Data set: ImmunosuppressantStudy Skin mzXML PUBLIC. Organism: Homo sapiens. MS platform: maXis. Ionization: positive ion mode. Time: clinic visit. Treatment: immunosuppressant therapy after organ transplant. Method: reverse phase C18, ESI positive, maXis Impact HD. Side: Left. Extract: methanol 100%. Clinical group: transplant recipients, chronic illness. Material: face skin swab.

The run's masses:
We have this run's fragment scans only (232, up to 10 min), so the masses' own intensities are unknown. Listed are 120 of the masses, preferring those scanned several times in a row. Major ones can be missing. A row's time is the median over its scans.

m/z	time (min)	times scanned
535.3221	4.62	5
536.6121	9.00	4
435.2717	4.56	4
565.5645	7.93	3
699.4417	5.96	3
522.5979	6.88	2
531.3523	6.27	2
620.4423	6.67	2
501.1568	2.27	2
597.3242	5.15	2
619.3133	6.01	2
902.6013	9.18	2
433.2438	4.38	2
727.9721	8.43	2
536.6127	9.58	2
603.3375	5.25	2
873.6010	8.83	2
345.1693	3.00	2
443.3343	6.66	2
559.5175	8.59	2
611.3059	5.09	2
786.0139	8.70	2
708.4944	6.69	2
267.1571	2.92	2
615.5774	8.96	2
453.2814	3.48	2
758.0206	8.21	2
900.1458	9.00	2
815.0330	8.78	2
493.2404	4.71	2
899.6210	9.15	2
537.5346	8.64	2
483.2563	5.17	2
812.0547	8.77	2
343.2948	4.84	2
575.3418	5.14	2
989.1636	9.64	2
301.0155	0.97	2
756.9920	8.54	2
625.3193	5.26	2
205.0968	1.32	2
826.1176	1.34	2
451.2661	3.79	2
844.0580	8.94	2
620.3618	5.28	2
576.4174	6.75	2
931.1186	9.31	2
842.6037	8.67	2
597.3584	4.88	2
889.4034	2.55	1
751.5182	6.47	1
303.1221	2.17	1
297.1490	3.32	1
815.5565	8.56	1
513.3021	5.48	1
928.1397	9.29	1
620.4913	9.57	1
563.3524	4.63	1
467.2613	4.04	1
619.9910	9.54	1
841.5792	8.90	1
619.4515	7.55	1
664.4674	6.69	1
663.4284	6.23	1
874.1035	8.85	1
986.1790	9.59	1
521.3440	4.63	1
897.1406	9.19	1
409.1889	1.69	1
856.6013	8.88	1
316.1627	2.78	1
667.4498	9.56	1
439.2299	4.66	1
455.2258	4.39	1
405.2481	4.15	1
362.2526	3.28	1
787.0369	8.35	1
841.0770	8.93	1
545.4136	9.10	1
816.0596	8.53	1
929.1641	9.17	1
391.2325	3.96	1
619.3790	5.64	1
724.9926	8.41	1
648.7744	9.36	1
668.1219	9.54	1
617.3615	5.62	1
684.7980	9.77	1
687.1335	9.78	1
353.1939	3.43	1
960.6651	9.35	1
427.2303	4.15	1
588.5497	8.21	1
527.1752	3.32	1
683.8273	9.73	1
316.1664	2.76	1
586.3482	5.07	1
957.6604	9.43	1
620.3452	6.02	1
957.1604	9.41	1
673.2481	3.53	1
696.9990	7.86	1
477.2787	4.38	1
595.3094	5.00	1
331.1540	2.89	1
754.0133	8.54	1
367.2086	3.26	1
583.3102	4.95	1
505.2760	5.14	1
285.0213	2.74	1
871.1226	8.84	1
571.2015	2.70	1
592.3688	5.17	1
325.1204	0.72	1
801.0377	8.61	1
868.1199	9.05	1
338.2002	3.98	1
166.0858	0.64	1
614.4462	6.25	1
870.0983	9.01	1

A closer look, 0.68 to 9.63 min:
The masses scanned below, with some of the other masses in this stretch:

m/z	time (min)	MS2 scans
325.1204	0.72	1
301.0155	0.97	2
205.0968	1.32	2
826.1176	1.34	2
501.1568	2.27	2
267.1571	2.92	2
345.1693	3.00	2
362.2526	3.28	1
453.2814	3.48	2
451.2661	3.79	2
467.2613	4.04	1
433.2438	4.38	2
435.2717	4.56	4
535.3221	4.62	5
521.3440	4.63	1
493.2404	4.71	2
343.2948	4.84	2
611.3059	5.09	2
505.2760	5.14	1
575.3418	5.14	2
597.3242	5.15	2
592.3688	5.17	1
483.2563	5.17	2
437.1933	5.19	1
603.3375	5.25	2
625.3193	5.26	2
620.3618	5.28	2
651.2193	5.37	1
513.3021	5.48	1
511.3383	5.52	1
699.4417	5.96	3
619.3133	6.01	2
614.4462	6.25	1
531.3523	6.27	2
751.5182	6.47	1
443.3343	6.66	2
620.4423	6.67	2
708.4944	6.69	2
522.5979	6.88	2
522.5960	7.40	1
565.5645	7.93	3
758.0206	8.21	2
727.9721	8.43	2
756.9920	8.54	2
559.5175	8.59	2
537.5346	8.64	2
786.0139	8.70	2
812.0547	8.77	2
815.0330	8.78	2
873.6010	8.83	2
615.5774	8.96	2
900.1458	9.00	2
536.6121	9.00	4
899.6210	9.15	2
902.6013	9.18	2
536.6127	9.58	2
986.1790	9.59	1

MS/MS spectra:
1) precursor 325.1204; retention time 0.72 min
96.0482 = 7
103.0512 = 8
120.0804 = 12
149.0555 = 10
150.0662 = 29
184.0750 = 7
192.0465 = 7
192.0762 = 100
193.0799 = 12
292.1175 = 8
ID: Fragments with one fitting formula: 120.0804 C8H10N+.

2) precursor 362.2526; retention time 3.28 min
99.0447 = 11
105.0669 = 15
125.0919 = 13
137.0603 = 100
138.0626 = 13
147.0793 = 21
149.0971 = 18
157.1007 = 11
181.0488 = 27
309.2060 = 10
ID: Ion formula probably C18H36NO6+. This ion alone may not settle the call.
Annotated peaks: 309.2060 C18H29O4+ (2 H2O + NH3 lost); 181.0488 C9H9O4+; 157.1007 C12H13+; 149.0971 C10H13O+; 137.0603 C8H9O2+; 99.0447 C5H7O2+

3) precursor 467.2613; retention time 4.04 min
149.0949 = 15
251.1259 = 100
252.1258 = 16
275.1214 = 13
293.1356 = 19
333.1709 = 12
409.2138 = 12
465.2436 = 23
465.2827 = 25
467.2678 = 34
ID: No confident match or formula.

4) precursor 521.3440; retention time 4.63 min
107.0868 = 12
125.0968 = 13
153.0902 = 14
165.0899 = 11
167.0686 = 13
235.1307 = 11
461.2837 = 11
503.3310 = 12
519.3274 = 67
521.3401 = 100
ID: Fragments with one fitting formula: 125.0968 C8H13O+.

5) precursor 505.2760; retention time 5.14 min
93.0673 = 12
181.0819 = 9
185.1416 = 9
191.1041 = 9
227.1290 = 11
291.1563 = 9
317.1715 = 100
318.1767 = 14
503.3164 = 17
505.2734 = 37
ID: Ion formula probably C28H41O8+. This scan alone may not settle the call. Some main peaks are unassigned, so the spectrum may be mixed.

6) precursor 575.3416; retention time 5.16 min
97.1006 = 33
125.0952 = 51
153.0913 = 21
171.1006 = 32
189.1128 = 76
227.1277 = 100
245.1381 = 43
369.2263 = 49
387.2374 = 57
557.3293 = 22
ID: Ion formula probably C29H51O11+.
Annotated peaks: 557.3293 C29H49O10+ (H2O lost); 387.2374 C20H35O7+ (C9H16O4 lost); 369.2263 C20H33O6+; 245.1381 C12H21O5+; 227.1277 C12H19O4+; 189.1128 C9H17O4+; 171.1006 C9H15O3+; 153.0913 C9H13O2+; 125.0952 C8H13O+; 97.1006 C7H13+

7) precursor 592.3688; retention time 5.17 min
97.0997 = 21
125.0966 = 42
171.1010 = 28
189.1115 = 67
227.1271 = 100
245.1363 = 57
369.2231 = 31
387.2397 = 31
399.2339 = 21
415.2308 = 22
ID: Likely formula C29H50O11 ([M+NH4]+, ion C29H54NO11+).
Annotated peaks: 415.2308 C21H35O8+ (C8H19NO3 lost); 387.2397 C20H35O7+; 227.1271 C12H19O4+; 189.1115 C9H17O4+; 171.1010 C9H15O3+; 125.0966 C8H13O+

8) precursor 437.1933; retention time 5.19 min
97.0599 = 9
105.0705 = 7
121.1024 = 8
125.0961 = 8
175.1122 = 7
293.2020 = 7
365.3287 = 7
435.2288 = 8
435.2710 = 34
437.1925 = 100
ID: Ion formula probably C24H30NaO6+. This scan alone may not settle the call.

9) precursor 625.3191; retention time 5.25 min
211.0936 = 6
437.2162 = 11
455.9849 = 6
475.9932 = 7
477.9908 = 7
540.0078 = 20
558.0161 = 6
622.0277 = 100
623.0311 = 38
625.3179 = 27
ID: Ion formula probably C30H50NaO12+. This scan alone may not settle the call. Some main peaks are unassigned, so the spectrum may be mixed.

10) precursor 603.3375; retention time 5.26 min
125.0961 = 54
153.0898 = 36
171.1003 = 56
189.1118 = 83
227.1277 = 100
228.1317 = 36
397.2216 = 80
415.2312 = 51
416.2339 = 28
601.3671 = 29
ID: Ion formula probably C30H51O12+.
Annotated peaks: 415.2312 C21H35O8+ (C9H16O4 lost); 397.2216 C21H33O7+; 227.1277 C12H19O4+; 189.1118 C9H17O4+; 125.0961 C8H13O+

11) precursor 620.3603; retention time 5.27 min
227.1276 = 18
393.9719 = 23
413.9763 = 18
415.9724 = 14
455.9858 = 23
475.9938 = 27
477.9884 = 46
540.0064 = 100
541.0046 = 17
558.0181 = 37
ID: Ion formula probably C30H54NO12+. This scan alone may not settle the call. Some main peaks are unassigned, so the spectrum may be mixed.

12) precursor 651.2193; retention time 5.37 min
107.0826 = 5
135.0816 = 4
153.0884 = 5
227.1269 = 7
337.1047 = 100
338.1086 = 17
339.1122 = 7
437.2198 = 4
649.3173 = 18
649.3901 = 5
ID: Ion formula probably C36H36NaO10+.
Annotated peaks: 337.1047 C18H18NaO5+; 153.0884 C7H14NaO2+

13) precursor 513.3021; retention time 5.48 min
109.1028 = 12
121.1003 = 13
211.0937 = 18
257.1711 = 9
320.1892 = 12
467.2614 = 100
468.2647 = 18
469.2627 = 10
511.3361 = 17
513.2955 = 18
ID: Precursor loses C2H6O to 467.2614.

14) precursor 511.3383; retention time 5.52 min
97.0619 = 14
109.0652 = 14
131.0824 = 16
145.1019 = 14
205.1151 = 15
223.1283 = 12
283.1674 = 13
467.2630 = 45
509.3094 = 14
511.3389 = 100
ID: Fragments with one fitting formula: 145.1019 C11H13+, 109.0652 C7H9O+.

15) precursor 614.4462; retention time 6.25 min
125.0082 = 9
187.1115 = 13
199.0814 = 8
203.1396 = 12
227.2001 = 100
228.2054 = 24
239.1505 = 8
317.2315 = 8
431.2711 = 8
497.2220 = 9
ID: [M+NH4]+ of C30H60O11; probably CCCCCCCCCCCC(=O)OCCOCCOCCOCCOCCOCCOCCOCCOCCO or a near isomer.
Annotated peaks: 317.2315 C17H33O5+; 239.1505 C10H23O6+; 227.2001 C14H27O2+; 199.0814 C6H15O7+; 187.1115 C13H15O+

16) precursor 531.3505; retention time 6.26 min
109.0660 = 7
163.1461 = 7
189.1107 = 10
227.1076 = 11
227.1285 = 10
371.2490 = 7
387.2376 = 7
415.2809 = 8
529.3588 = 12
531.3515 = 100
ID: Ion formula C28H51O9+; adduct and structure open. This scan alone may not settle the call.

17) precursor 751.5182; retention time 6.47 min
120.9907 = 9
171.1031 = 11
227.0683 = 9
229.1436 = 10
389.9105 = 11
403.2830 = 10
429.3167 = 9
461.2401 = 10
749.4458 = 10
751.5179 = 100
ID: Ion formula probably C37H76NaO13+. This ion alone may not settle the call.

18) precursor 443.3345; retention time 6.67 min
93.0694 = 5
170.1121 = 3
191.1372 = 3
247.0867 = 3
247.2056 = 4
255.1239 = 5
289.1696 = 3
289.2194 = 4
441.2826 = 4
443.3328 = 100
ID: Ion formula probably C23H48NaO6+. This ion alone may not settle the call.

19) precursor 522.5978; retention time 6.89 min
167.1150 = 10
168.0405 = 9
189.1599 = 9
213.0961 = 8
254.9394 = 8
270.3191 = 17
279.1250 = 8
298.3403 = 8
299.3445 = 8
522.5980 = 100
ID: Ion formula probably C36H76N+.

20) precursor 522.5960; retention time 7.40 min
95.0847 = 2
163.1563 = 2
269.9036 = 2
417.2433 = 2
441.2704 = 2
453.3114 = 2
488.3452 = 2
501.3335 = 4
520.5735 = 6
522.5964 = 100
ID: Ion formula C36H76N+; adduct and structure open. This scan alone may not settle the call.

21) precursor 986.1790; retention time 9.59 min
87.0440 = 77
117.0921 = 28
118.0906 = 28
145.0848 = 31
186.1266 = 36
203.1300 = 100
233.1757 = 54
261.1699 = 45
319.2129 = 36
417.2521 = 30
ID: Fragments with one fitting formula: 117.0921 C6H13O2+, 87.0440 C4H7O2+.

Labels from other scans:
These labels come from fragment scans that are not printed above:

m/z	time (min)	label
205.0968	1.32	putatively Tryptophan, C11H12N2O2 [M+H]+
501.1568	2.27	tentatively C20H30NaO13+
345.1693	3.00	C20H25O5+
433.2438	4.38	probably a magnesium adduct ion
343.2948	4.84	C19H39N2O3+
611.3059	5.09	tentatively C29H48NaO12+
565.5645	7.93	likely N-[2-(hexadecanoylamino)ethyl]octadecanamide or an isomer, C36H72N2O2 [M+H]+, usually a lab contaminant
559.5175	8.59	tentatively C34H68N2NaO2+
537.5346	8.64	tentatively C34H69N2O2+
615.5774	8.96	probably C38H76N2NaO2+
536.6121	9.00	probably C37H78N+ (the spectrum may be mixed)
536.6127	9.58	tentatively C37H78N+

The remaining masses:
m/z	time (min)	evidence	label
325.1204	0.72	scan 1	no label
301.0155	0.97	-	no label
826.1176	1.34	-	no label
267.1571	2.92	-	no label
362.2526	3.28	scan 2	tentatively C18H36NO6+
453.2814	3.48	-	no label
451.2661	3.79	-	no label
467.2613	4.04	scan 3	no label
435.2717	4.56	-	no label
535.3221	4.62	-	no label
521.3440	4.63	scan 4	no label
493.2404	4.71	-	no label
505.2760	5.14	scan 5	tentatively C28H41O8+ (the spectrum may be mixed)
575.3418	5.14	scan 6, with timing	probably [M+H]+ of the molecule that gives 592.3688 (C29H50O11)
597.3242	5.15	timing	probably [M+Na]+ of the molecule that gives 592.3688 (C29H50O11)
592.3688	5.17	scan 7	probably C29H50O11 [M+NH4]+
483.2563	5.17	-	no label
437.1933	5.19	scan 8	tentatively C24H30NaO6+
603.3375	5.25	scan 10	tentatively C30H51O12+
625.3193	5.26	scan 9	tentatively C30H50NaO12+ (the spectrum may be mixed)
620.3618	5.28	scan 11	tentatively C30H54NO12+ (the spectrum may be mixed)
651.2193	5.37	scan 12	tentatively C36H36NaO10+
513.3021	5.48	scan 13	no label
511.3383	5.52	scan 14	no label
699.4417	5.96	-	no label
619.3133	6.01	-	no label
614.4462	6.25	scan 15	likely CCCCCCCCCCCC(=O)OCCOCCOCCOCCOCCOCCOCCOCCOCCO or an isomer, C30H60O11 [M+NH4]+, usually a lab contaminant
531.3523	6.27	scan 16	probably C28H51O9+
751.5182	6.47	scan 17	tentatively C37H76NaO13+
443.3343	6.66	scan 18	tentatively C23H48NaO6+
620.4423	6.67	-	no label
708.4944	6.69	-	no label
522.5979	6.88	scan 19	tentatively C36H76N+
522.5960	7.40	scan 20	probably C36H76N+
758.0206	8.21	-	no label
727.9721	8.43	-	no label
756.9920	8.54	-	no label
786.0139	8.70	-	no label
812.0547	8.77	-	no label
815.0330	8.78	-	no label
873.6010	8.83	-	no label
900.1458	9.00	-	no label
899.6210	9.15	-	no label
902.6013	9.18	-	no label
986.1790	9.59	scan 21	no label

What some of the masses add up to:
- At 5.17 min, 3 masses probably come from one molecule, C29H50O11: 592.3688 [M+NH4]+, 575.3418 [M+H]+ and 597.3242 [M+Na]+.